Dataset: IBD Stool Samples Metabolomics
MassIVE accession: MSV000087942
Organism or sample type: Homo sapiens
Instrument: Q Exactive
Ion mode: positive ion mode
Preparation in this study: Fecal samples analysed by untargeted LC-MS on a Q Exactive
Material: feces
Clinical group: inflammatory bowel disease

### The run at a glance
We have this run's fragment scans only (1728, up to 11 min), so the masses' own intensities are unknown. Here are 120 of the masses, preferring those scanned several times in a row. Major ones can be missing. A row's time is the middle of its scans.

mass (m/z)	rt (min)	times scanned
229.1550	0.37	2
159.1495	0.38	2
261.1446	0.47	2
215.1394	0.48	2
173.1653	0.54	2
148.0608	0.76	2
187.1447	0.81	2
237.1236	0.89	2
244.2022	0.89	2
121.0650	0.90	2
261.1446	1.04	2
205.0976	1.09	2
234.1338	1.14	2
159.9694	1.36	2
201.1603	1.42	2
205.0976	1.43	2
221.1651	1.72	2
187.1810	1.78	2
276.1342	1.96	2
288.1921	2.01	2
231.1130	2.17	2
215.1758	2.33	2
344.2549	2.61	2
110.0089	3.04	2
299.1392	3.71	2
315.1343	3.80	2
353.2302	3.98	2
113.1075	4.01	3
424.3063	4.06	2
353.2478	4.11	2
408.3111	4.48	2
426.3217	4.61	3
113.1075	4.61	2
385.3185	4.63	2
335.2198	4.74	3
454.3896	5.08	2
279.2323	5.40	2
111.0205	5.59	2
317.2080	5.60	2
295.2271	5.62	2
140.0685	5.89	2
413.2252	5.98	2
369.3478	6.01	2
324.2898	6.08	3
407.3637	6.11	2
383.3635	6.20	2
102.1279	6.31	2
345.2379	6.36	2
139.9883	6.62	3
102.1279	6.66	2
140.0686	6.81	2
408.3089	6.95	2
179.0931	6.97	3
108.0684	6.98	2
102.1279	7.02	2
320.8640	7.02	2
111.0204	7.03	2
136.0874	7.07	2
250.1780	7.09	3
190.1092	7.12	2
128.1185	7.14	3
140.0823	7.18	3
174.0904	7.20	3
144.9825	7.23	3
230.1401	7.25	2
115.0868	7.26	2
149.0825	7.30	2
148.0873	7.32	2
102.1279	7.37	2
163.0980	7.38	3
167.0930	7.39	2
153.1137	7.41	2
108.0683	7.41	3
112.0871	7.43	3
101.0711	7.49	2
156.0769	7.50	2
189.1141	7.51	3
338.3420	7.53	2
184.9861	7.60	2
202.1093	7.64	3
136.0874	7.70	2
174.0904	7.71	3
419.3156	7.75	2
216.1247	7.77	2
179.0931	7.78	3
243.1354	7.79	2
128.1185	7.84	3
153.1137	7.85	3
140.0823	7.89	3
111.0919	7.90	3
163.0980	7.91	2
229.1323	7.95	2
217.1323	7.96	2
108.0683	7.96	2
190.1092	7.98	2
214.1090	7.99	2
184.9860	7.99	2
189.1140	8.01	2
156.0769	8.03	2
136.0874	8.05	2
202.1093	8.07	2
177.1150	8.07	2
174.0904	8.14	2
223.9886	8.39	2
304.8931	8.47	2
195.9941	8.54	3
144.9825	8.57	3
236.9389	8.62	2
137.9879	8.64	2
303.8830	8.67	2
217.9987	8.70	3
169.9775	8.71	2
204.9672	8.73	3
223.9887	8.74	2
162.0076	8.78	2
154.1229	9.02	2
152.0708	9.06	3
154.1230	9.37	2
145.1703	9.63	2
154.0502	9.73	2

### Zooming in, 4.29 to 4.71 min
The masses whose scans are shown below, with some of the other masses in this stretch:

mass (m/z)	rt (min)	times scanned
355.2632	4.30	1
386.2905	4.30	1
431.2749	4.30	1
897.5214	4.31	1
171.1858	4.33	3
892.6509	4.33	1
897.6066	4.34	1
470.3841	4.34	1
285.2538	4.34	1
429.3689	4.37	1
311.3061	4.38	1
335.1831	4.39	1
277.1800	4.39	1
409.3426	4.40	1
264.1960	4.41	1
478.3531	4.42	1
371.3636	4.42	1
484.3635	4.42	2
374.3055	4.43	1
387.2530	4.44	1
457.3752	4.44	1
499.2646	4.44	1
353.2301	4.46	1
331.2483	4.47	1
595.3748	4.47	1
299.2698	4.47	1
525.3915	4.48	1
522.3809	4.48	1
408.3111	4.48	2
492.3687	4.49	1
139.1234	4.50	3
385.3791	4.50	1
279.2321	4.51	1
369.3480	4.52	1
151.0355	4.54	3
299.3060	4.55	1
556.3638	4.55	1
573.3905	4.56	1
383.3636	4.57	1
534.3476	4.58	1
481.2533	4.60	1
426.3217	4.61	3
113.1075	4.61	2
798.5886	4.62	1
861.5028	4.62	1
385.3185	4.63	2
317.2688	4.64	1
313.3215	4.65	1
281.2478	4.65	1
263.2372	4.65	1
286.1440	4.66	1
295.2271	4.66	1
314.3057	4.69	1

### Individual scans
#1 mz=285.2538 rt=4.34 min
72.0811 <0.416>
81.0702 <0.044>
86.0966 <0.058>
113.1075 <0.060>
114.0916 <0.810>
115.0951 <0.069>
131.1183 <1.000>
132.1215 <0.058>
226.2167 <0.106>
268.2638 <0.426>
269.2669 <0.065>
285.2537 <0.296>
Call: Ion C16H33N2O2+, likely [M+H]+ of C16H32N2O2; structure open. (p = 0.96).
Structure candidates for C16H32N2O2 [M+H]+, most likely first: CCCCCCCCCC(=O)NCCCCNC(C)=O (in silico) (0.21); something else (0.79)
Peaks: 72.0811 = C4H10N+; 81.0702 = C6H9+; 86.0966 = C5H12N+; 113.1075 = C6H13N2+; 114.0916 = C6H12NO+; 131.1183 = C6H15N2O+; 226.2167 = C14H28NO+ (C2H5NO lost); 285.2537 = C16H33N2O2+ (precursor)

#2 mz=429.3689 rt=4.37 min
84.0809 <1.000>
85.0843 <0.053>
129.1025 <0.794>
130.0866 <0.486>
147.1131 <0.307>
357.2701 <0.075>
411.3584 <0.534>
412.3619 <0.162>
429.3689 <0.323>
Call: Level 3: related to the [M+H]+ ion of 3-hydroxytetradecanoyl lysine, CCCCCCCCCCCC(O)CC(=O)NC(CCCCN)C(=O)O, with +C4H8 (+56.0626 Da). (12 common, 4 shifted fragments) Likely C24H48N2O4, observed as [M+H]+. Reads as C4H8 more (longer chain). The scaffold is a hypothesis.
Peaks: 84.0809 = C5H10N+; 129.1025 = C6H13N2O+; 130.0866 = C6H12NO2+; 147.1131 = C6H15N2O2+; 411.3584 = C24H47N2O3+ (H2O lost); 429.3689 = C24H49N2O4+ (precursor)

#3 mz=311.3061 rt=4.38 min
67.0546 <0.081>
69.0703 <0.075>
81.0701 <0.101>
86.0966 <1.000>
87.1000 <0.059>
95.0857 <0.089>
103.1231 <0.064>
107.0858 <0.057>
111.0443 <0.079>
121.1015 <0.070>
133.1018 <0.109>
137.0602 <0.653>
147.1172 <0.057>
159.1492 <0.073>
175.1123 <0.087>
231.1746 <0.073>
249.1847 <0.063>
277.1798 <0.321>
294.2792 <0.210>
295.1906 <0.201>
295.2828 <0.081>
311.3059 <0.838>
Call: Ion C19H39N2O+, likely [M+H]+ of C19H38N2O; structure open. (p = 0.94).
Peaks: 67.0546 = C5H7+; 69.0703 = C5H9+; 81.0701 = C6H9+; 86.0966 = C5H12N+; 95.0857 = C7H11+; 103.1231 = C5H15N2+; 107.0858 = C8H11+; 121.1015 = C9H13+; 133.1018 = C10H13+; 147.1172 = C11H15+; 159.1492 = C8H19N2O+; 294.2792 = C19H36NO+ (NH3 lost); 311.3059 = C19H39N2O+ (precursor)

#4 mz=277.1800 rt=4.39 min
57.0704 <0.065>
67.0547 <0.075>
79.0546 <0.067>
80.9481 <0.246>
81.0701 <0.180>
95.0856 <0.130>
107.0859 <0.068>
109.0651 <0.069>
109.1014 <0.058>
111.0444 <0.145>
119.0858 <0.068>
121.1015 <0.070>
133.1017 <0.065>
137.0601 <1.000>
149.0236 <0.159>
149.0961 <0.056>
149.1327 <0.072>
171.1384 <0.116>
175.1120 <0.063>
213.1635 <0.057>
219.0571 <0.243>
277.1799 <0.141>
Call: Ion formula C17H25O3+; adduct and structure open. (p = 1.00).
Structure candidates for C17H24O3 [M+H]+, most likely first: shogaol, CCCCCC=CC(=O)CCc1ccc(O)c(OC)c1 (0.11); something else (0.89)
Peaks: 57.0704 = C4H9+; 67.0547 = C5H7+; 79.0546 = C6H7+; 81.0701 = C6H9+; 95.0856 = C7H11+; 107.0859 = C8H11+; 109.0651 = C7H9O+; 109.1014 = C8H13+; 111.0444 = C6H7O2+; 119.0858 = C9H11+; 121.1015 = C9H13+; 133.1017 = C10H13+; 137.0601 = C8H9O2+; 149.0236 = C8H5O3+; 149.0961 = C10H13O+; 149.1327 = C11H17+; 171.1384 = C10H19O2+; 175.1120 = C12H15O+; 213.1635 = C16H21+ (CH2O2 + H2O lost); 277.1799 = C17H25O3+ (precursor)

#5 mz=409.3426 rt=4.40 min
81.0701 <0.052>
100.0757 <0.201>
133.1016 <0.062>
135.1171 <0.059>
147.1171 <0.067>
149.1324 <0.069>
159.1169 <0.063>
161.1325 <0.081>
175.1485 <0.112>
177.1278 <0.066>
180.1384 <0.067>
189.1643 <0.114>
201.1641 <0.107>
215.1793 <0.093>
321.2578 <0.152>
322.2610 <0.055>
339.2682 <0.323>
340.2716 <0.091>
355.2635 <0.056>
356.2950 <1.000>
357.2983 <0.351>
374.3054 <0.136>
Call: [M+NH4]+ of C24H41NO3; a weak lead is CC(CCC(N)=O)C1CCC2C3C(O)CC4CC(O)CCC4(C)C3CCC12C or something close to it. (p = 0.51). Likely class: Steroids and steroid derivatives.
Structure candidates for C24H41NO3 [M+NH4]+, most likely first: CC(CCC(N)=O)C1CCC2C3C(O)CC4CC(O)CCC4(C)C3CCC12C (0.41); CC(CCC(N)=O)C1CCC2C3CC(O)C4CC(O)CCC4(C)C3CCC12C (in silico) (0.05); CC(CCC(N)=O)C1CCC2C3CCC4CC(O)CCC4(C)C3CC(O)C12C (0.04); something else (0.50)
Peaks: 81.0701 = C6H9+; 100.0757 = C5H10NO+; 133.1016 = C10H13+; 135.1171 = C10H15+; 147.1171 = C11H15+; 149.1324 = C11H17+; 159.1169 = C12H15+; 161.1325 = C12H17+; 175.1485 = C13H19+; 177.1278 = C12H17O+; 180.1384 = C11H18NO+; 189.1643 = C14H21+; 201.1641 = C15H21+; 215.1793 = C16H23+; 356.2950 = C24H38NO+ (2 H2O + NH3 lost); 374.3054 = C24H40NO2+ (H2O + NH3 lost)

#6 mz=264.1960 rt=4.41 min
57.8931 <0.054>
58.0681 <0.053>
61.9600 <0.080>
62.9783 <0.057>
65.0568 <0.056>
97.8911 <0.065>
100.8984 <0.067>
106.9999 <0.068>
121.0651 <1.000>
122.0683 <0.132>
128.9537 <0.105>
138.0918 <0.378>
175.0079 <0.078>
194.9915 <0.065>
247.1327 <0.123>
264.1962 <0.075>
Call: [M+H]+ of C16H25NO2; best candidate, uncertain: N-[2-(4-hydroxyphenyl)ethyl]octanamide, CCCCCCCC(=O)NCCc1ccc(O)cc1. A better scan would help confirm this. (p = 0.56).
Structure candidates for C16H25NO2 [M+H]+, most likely first: N-[2-(4-hydroxyphenyl)ethyl]octanamide, CCCCCCCC(=O)NCCc1ccc(O)cc1 (0.56); something else (0.44)
Peaks: 121.0651 = C8H9O+; 138.0918 = C8H12NO+; 264.1962 = C16H26NO2+ (precursor)

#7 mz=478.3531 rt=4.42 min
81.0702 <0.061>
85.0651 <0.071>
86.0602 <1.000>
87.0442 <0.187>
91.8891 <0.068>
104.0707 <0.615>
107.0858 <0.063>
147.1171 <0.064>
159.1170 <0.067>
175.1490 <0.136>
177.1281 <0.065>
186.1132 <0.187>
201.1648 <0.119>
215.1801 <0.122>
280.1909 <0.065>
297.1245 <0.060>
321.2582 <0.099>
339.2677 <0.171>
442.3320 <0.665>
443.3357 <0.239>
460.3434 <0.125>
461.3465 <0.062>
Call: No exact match. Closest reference: Thr-UDCA, CC(O)C(NC(=O)CCC(C)C1CCC2C3C(O)CC4CC(O)CCC4(C)C3CCC12C)C(=O)O ([M+H]+ 494.3476), shifted by -15.9949 (-O). 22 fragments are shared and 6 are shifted. So [M+H]+ of C28H47NO5. The scaffold is a hypothesis.
Peaks: 81.0702 = C6H9+; 85.0651 = C5H9O+; 86.0602 = C4H8NO+; 104.0707 = C4H10NO2+; 107.0858 = C8H11+; 147.1171 = C11H15+; 159.1170 = C12H15+; 175.1490 = C13H19+; 177.1281 = C12H17O+; 186.1132 = C9H16NO3+; 201.1648 = C15H21+; 215.1801 = C16H23+; 442.3320 = C28H44NO3+ (2 H2O lost); 460.3434 = C28H46NO4+ (H2O lost)

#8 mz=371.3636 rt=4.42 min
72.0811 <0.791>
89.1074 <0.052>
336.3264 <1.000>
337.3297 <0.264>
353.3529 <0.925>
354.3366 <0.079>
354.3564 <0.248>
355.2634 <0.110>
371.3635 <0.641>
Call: Ion C22H47N2O2+, likely [M+H]+ of C22H46N2O2; structure open. (p = 0.97).
Structure candidates for C22H46N2O2 [M+H]+, most likely first: CCCCCCC(O)CCCCCCCCCCC(=O)NCCCCN (in silico) (0.12); CCCCCCCCC(O)CCCCCCCCC(=O)NCCCCN (in silico) (0.04); CCCCCCCCCC(O)CCCCCCCC(=O)NCCCCN (in silico) (0.03); something else (0.81)
Peaks: 72.0811 = C4H10N+; 89.1074 = C4H13N2+; 336.3264 = C22H42NO+ (H2O + NH3 lost); 353.3529 = C22H45N2O+ (H2O lost); 354.3366 = C22H44NO2+ (NH3 lost); 371.3635 = C22H47N2O2+ (precursor)

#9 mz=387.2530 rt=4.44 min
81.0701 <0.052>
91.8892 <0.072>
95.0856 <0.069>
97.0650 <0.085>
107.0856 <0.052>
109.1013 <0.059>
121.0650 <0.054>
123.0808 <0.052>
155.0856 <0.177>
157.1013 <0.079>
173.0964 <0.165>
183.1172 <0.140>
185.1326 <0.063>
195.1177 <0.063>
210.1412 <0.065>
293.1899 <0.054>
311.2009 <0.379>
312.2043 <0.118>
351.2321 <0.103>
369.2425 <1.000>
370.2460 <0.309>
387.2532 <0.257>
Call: Ion formula C24H35O4+; adduct and structure open. (p = 1.00). Likely class: Steroids and steroid derivatives.
Structure candidates, most likely first: 12alpha-hydroxy-3-oxochola-4,6-dien-24-oate, CC(CCC(=O)O)C1CCC2C3C=CC4=CC(=O)CCC4(C)C3CC(O)C12C as [M+H]+ (0.30); 7alpha,12alpha-dihydroxy-3-oxochol-4-en-24-oate, CC(CCC(=O)O)C1CCC2C3C(O)CC4=CC(=O)CCC4(C)C3CC(O)C12C as [M+H-H2O]+ (0.05); something else (0.65)
Peaks: 81.0701 = C6H9+; 95.0856 = C7H11+; 97.0650 = C6H9O+; 107.0856 = C8H11+; 109.1013 = C8H13+; 121.0650 = C8H9O+; 123.0808 = C8H11O+; 155.0856 = C12H11+; 157.1013 = C12H13+; 173.0964 = C12H13O+; 183.1172 = C14H15+; 185.1326 = C14H17+; 195.1177 = C15H15+; 293.1899 = C21H25O+; 311.2009 = C21H27O2+ (C3H8O2 lost); 351.2321 = C24H31O2+ (2 H2O lost); 369.2425 = C24H33O3+ (H2O lost); 387.2532 = C24H35O4+ (precursor)

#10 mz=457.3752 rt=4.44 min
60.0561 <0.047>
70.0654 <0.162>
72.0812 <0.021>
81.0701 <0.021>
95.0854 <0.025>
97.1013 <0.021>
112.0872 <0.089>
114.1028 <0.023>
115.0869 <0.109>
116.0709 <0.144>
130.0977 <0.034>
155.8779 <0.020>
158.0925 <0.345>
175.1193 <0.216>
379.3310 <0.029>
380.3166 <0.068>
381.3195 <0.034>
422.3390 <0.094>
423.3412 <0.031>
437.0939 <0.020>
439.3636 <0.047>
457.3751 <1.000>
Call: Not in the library, but it fragments like 3-hydroxytetradecanoyl arginine (CCCCCCCCCCCC(O)CC(=O)NC(CCCNC(=N)N)C(=O)O) offset by +56.0626 = +C4H8. (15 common, 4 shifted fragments) Ion C24H49N4O4+, neutral C24H48N4O4. Most simply C4H8 more (longer chain), position undetermined. The scaffold is a hypothesis.
Peaks: 70.0654 = C4H8N+; 72.0812 = C4H10N+; 95.0854 = C7H11+; 97.1013 = C7H13+; 112.0872 = C5H10N3+; 114.1028 = C5H12N3+; 115.0869 = C5H11N2O+; 116.0709 = C5H10NO2+; 130.0977 = C5H12N3O+; 158.0925 = C6H12N3O2+; 175.1193 = C6H15N4O2+; 380.3166 = C23H42NO3+ (CH7N3O lost); 422.3390 = C24H44N3O3+ (H2O + NH3 lost); 457.3751 = C24H49N4O4+ (precursor)

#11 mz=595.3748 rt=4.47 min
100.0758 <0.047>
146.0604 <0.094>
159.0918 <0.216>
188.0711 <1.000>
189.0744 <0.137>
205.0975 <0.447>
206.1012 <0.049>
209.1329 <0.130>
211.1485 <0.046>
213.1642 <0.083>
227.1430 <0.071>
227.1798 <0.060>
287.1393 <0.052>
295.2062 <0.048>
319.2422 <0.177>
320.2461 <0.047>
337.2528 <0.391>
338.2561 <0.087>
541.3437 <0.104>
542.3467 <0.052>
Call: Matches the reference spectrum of Trp-CA. Formula C35H50N2O6, ion [M+H]+, structure CC(CCC(=O)NC(Cc1c[nH]c2ccccc12)C(=O)O)C1CCC2C3C(O)CC4CC(O)CCC4(C)C3CC(O)C12C.
Peaks: 100.0758 = C5H10NO+; 146.0604 = C9H8NO+; 159.0918 = C10H11N2+ tryptophan immonium; 188.0711 = C11H10NO2+ (piece *C(Cc1c[nH]c2ccccc12)C(=O)O); 205.0975 = C11H13N2O2+ (piece *NC(Cc1c[nH]c2ccccc12)C(=O)O); 209.1329 = C16H17+; 211.1485 = C16H19+; 213.1642 = C16H21+; 227.1430 = C16H19O+; 227.1798 = C17H23+; 287.1393 = C16H19N2O3+ (piece *C(C)CCC(=O)NC(Cc1c[nH]c2ccccc12)C(=O)O); 295.2062 = C21H27O+; 319.2422 = C24H31+; 337.2528 = C24H33O+; 541.3437 = C35H45N2O3+ (3 H2O lost)

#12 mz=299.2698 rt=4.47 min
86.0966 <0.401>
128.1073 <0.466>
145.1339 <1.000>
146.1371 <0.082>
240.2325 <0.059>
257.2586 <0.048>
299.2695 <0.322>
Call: Ion C17H35N2O2+, likely [M+H]+ of C17H34N2O2; structure open. (p = 0.98).
Structure candidates for C17H34N2O2 [M+H]+, most likely first: CCCCCCCCCC(=O)NCCCCCNC(C)=O (in silico) (0.22); something else (0.78)
Peaks: 86.0966 = C5H12N+; 128.1073 = C7H14NO+; 145.1339 = C7H17N2O+; 240.2325 = C15H30NO+ (C2H5NO lost); 257.2586 = C15H33N2O+ (C2H2O lost); 299.2695 = C17H35N2O2+ (precursor)

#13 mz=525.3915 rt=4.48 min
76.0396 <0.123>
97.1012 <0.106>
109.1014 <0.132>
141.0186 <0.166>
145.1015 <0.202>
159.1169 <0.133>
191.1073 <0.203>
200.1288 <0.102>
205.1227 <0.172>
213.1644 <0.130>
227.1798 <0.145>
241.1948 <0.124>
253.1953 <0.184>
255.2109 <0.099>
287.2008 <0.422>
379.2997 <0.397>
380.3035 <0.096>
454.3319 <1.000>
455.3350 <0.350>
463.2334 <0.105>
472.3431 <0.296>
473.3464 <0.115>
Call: Ion C29H53N2O6+, likely [M+NH4]+ of C29H49NO6; structure open. (p = 0.88).
Structure candidates for C29H49NO6 [M+NH4]+, most likely first: CC(CCCC(C)C1CCC2C3C(O)CC4CC(O)CCC4(C)C3CC(O)C12C)C(=O)NCC(=O)O (in silico) (0.13); something else (0.87)
Peaks: 76.0396 = C2H6NO2+; 97.1012 = C7H13+; 109.1014 = C8H13+; 141.0186 = C6H5O4+; 145.1015 = C11H13+; 159.1169 = C12H15+; 191.1073 = C12H15O2+; 200.1288 = C10H18NO3+; 205.1227 = C13H17O2+; 213.1644 = C16H21+; 227.1798 = C17H23+; 241.1948 = C18H25+; 253.1953 = C19H25+; 255.2109 = C19H27+; 287.2008 = C19H27O2+; 379.2997 = C27H39O+; 454.3319 = C29H44NO3+; 472.3431 = C29H46NO4+ (2 H2O + NH3 lost)

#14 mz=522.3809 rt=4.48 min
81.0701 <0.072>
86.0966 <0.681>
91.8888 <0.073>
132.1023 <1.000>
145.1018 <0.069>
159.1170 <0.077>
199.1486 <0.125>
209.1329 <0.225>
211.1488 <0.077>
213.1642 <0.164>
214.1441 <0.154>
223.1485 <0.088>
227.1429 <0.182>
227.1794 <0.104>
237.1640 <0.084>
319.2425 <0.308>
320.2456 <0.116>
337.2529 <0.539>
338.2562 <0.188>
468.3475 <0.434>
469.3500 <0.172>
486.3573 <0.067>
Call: Leucocholic acid, CC(C)CC(NC(=O)CCC(C)C1CCC2C3C(O)CC4CC(O)CCC4(C)C3CC(O)C12C)C(=O)O or a close isomer (C30H51NO6, [M+H]+). (p = 0.94). Likely class: Steroids and steroid derivatives.
Structure candidates for C30H51NO6 [M+H]+, most likely first: Leucocholic acid, CC(C)CC(NC(=O)CCC(C)C1CCC2C3C(O)CC4CC(O)CCC4(C)C3CC(O)C12C)C(=O)O (0.08); Ile-CA, CCC(C)C(NC(=O)CCC(C)C1CCC2C3C(O)CC4CC(O)CCC4(C)C3CC(O)C12C)C(=O)O (0.06); CC(CCC(=O)NCCCCCC(=O)O)C1CCC2C3C(O)CC4CC(O)CCC4(C)C3CC(O)C12C (0.06); CCC(C)C(NC(=O)CCC(C)C1CCC2C3CC(O)C4CC(O)CCC4(C)C3CC(O)C12C)C(=O)O (0.03); COC(=O)C(NC(=O)CCC(C)C1CCC2C3C(O)CC4CC(O)CCC4(C)C3CC(O)C12C)C(C)C (0.03); something else (0.74)
Peaks: 81.0701 = C6H9+; 86.0966 = C5H12N+; 132.1023 = C6H14NO2+; 145.1018 = C11H13+; 159.1170 = C12H15+; 199.1486 = C15H19+; 209.1329 = C16H17+; 211.1488 = C16H19+; 213.1642 = C16H21+; 214.1441 = C11H20NO3+; 223.1485 = C17H19+; 227.1429 = C16H19O+; 227.1794 = C17H23+; 237.1640 = C18H21+; 468.3475 = C30H46NO3+ (3 H2O lost); 486.3573 = C30H48NO4+ (2 H2O lost)

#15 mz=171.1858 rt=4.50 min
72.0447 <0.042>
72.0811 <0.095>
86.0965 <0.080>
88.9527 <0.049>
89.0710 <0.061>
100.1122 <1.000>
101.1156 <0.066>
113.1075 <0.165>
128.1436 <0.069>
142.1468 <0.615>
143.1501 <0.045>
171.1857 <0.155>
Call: Ion C10H23N2+, likely [M+H]+ of C10H22N2; structure open. (p = 0.89).
Structure candidates for C10H22N2 [M+H]+, most likely first: N,N,N',N'-tetraethylethene-1,2-diamine, CCN(C=CN(CC)CC)CC (0.17); something else (0.83)
Peaks: 72.0811 = C4H10N+ (C6H13N lost); 86.0965 = C5H12N+ (C5H11N lost); 100.1122 = C6H14N+ (C4H9N lost); 113.1075 = C6H13N2+ (C4H10 lost); 128.1436 = C8H18N+ (C2H5N lost); 171.1857 = C10H23N2+ (precursor)

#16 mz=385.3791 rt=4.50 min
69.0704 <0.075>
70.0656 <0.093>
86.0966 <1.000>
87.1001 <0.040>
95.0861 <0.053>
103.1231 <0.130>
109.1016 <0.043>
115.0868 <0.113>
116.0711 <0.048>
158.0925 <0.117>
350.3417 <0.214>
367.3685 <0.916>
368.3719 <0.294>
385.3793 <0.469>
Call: Ion C23H49N2O2+, likely [M+H]+ of C23H48N2O2; structure open. (p = 0.96). Likely class: Fatty Acyls.
Structure candidates for C23H48N2O2 [M+H]+, most likely first: CCCCCCC(O)CCCCCCCCCCC(=O)NCCCCCN (in silico) (0.06); CCCCCCCCC(O)CCCCCCCCC(=O)NCCCCCN (in silico) (0.03); CCCCCCCCCCCC(O)CCCCCC(=O)NCCCCCN (in silico) (0.03); CCCCCCCCCC(O)CCCCCCCC(=O)NCCCCCN (in silico) (0.03); something else (0.85)
Peaks: 69.0704 = C5H9+; 70.0656 = C4H8N+; 86.0966 = C5H12N+; 95.0861 = C7H11+; 103.1231 = C5H15N2+; 109.1016 = C8H13+; 115.0868 = C5H11N2O+; 116.0711 = C5H10NO2+; 350.3417 = C23H44NO+ (H2O + NH3 lost); 367.3685 = C23H47N2O+ (H2O lost); 385.3793 = C23H49N2O2+ (precursor)

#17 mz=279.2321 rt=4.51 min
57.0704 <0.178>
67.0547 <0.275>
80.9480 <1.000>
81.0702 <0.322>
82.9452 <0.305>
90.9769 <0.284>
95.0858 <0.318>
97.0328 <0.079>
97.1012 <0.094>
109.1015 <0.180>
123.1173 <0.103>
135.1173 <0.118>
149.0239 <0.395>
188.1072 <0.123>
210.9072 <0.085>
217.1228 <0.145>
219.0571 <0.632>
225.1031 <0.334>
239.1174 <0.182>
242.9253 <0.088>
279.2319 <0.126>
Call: Ion formula C18H31O2+; adduct and structure open. Much of the strong signal is not assigned to this ion.

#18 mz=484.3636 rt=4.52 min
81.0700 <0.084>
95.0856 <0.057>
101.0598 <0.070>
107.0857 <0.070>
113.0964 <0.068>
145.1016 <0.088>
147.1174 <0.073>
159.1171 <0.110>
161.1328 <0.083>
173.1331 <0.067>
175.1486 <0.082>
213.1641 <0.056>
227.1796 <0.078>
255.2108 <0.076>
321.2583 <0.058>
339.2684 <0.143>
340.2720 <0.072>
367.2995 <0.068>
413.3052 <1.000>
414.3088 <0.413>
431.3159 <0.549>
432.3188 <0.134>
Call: Ion C27H50NO6+, likely [M+NH4]+ of C27H46O6; structure open. (p = 0.96). Likely class: Steroids and steroid derivatives.
Structure candidates for C27H46O6 [M+NH4]+, most likely first: CC(CCC(O)C(C)C(=O)O)C1CCC2C3C(O)CC4CC(O)CCC4(C)C3CC(O)C12C (0.13); CC(CCCC(C)(O)C(=O)O)C1CCC2C3C(O)CC4CC(O)CCC4(C)C3CC(O)C12C (0.11); CC(CCC(O)C(C)C(=O)O)C1C(O)CC2C3C(O)CC4CC(O)CCC4(C)C3CCC21C (0.03); something else (0.73)
Peaks: 81.0700 = C6H9+; 95.0856 = C7H11+; 101.0598 = C5H9O2+; 107.0857 = C8H11+; 113.0964 = C7H13O+; 145.1016 = C11H13+; 147.1174 = C11H15+; 159.1171 = C12H15+; 161.1328 = C12H17+; 173.1331 = C13H17+; 175.1486 = C13H19+; 213.1641 = C16H21+; 227.1796 = C17H23+; 255.2108 = C19H27+; 321.2583 = C24H33+; 339.2684 = C24H35O+; 367.2995 = C26H39O+; 413.3052 = C27H41O3+; 431.3159 = C27H43O4+ (2 H2O + NH3 lost)

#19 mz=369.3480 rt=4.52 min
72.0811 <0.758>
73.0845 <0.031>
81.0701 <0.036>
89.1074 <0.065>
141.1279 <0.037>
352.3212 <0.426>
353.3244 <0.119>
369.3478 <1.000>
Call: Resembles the [M+H]+ spectrum of putrescine-C15:0 (CCCCCCCCCCCCCCC(=O)NCCCCN, m/z 313.3213); the precursor differs by +C3H4O. (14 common, 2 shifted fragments) Formula C22H44N2O2, [M+H]+. Treat the relationship as a lead only.
Peaks: 72.0811 = C4H10N+; 81.0701 = C6H9+; 89.1074 = C4H13N2+; 141.1279 = C9H17O+; 352.3212 = C22H42NO2+ (NH3 lost); 369.3478 = C22H45N2O2+ (precursor)

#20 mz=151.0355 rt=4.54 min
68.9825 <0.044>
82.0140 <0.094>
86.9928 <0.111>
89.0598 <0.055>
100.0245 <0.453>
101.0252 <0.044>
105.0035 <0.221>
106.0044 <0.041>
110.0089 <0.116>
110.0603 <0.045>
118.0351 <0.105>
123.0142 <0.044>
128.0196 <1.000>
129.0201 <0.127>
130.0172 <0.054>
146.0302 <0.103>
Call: Likely magnesium adduct ion: MgC5H7N2O2+. (p = 0.79)

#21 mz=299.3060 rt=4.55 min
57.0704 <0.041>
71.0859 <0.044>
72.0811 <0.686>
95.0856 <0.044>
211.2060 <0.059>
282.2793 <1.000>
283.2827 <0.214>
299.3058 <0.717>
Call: Ion C18H39N2O+, likely [M+H]+ of C18H38N2O; structure open. (p = 1.00).
Peaks: 57.0704 = C4H9+; 71.0859 = C5H11+; 72.0811 = C4H10N+; 95.0856 = C7H11+; 211.2060 = C14H27O+ (C4H12N2 lost); 282.2793 = C18H36NO+ (NH3 lost); 299.3058 = C18H39N2O+ (precursor)

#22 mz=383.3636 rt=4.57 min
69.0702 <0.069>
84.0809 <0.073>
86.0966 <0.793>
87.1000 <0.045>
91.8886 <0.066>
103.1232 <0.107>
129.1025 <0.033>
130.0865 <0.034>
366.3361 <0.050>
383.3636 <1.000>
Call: Ion C23H47N2O2+, likely [M+H]+ of C23H46N2O2; structure open. (p = 0.91).
Peaks: 69.0702 = C5H9+; 84.0809 = C5H10N+; 86.0966 = C5H12N+; 103.1232 = C5H15N2+; 129.1025 = C6H13N2O+; 130.0865 = C6H12NO2+; 383.3636 = C23H47N2O2+ (precursor)

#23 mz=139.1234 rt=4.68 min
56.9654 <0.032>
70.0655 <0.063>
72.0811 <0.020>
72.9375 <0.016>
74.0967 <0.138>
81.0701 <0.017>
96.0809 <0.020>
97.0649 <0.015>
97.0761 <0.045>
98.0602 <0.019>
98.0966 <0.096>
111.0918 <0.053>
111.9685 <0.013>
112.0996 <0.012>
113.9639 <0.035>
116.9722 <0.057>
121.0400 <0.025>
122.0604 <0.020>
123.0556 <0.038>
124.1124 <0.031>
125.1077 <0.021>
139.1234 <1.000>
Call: Tentative composition C8H15N2+. A better scan would help confirm this. (p = 0.84).
Peaks: 70.0655 = C4H8N+ (C4H7N lost); 72.0811 = C4H10N+ (C4H5N lost); 74.0967 = C4H12N+ (C4H3N lost); 81.0701 = C6H9+ (C2H6N2 lost); 96.0809 = C6H10N+ (C2H5N lost); 97.0761 = C5H9N2+ (C3H6 lost); 98.0966 = C6H12N+ (C2H3N lost); 111.0918 = C6H11N2+ (C2H4 lost); 125.1077 = C7H13N2+ (CH2 lost); 139.1234 = C8H15N2+ (precursor)

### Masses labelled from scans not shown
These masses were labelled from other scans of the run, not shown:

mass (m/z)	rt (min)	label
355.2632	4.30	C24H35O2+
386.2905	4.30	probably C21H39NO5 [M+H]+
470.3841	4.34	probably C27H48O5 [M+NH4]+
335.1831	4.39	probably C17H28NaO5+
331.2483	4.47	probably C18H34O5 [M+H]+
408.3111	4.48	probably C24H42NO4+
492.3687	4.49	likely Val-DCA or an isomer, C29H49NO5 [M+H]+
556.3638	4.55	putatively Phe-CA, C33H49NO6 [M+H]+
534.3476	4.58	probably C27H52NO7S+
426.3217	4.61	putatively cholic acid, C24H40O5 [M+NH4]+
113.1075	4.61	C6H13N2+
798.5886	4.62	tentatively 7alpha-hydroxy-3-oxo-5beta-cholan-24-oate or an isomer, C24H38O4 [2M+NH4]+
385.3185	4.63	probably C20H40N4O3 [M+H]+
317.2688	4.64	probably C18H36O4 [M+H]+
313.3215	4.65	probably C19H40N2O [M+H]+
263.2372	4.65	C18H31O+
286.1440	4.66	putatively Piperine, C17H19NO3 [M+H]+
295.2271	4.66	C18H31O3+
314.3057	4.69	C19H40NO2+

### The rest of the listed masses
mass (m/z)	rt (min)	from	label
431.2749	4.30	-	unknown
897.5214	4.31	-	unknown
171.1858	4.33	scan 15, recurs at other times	probably C10H22N2 [M+H]+ (perhaps background, or a peak's tail)
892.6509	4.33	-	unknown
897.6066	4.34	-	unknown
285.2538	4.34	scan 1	probably C16H32N2O2 [M+H]+
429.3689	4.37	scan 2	probably C24H48N2O4 [M+H]+
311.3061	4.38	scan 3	probably C19H38N2O [M+H]+
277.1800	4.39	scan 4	C17H25O3+
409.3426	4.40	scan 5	tentatively CC(CCC(N)=O)C1CCC2C3C(O)CC4CC(O)CCC4(C)C3CCC12C or an isomer, C24H41NO3 [M+NH4]+
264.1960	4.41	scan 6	tentatively N-[2-(4-hydroxyphenyl)ethyl]octanamide, C16H25NO2 [M+H]+
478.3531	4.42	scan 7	probably C28H47NO5 [M+H]+
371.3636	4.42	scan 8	probably C22H46N2O2 [M+H]+
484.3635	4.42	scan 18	probably C27H46O6 [M+NH4]+
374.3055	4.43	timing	probably [M+H-H2O]+ of the molecule that gives 409.3426 (C24H41NO3)
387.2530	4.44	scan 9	C24H35O4+
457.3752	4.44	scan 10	C24H49N4O4+
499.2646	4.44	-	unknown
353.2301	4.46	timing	probably [M+Na]+ of the molecule that gives 331.2483 (C18H34O5)
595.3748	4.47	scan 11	putatively Trp-CA, C35H50N2O6 [M+H]+
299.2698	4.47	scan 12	probably C17H34N2O2 [M+H]+
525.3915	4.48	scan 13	probably C29H49NO6 [M+NH4]+
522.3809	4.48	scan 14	Leucocholic acid or an isomer, C30H51NO6 [M+H]+
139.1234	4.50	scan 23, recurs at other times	tentatively C8H15N2+ (perhaps background, or a peak's tail)
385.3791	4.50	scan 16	probably C23H48N2O2 [M+H]+
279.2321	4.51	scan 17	probably C18H31O2+ (the spectrum may be mixed)
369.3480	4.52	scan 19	probably C22H44N2O2 [M+H]+
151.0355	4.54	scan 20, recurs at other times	probably a magnesium adduct ion (perhaps background, or a peak's tail)
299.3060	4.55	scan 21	probably C18H38N2O [M+H]+
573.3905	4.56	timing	probably [M+NH4]+ of the molecule that gives 556.3638 (putatively Phe-CA)
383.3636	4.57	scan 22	probably C23H46N2O2 [M+H]+
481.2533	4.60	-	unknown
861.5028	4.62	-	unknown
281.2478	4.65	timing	probably [M+H-2H2O]+ of the molecule that gives 317.2688 (C18H36O4)

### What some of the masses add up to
- At 4.40 min, 2 masses probably come from one molecule, tentatively CC(CCC(N)=O)C1CCC2C3C(O)CC4CC(O)CCC4(C)C3CCC12C or an isomer (C24H41NO3): 409.3426 [M+NH4]+ and 374.3055 [M+H-H2O]+.
- At 4.47 min, 2 masses probably come from one molecule, C18H34O5: 331.2483 [M+H]+ and 353.2301 [M+Na]+.
- At 4.55 min, 2 masses probably come from one molecule, putatively Phe-CA (C33H49NO6): 556.3638 [M+H]+ and 573.3905 [M+NH4]+.
- At 4.64 min, 2 masses probably come from one molecule, C18H36O4: 317.2688 [M+H]+ and 281.2478 [M+H-2H2O]+.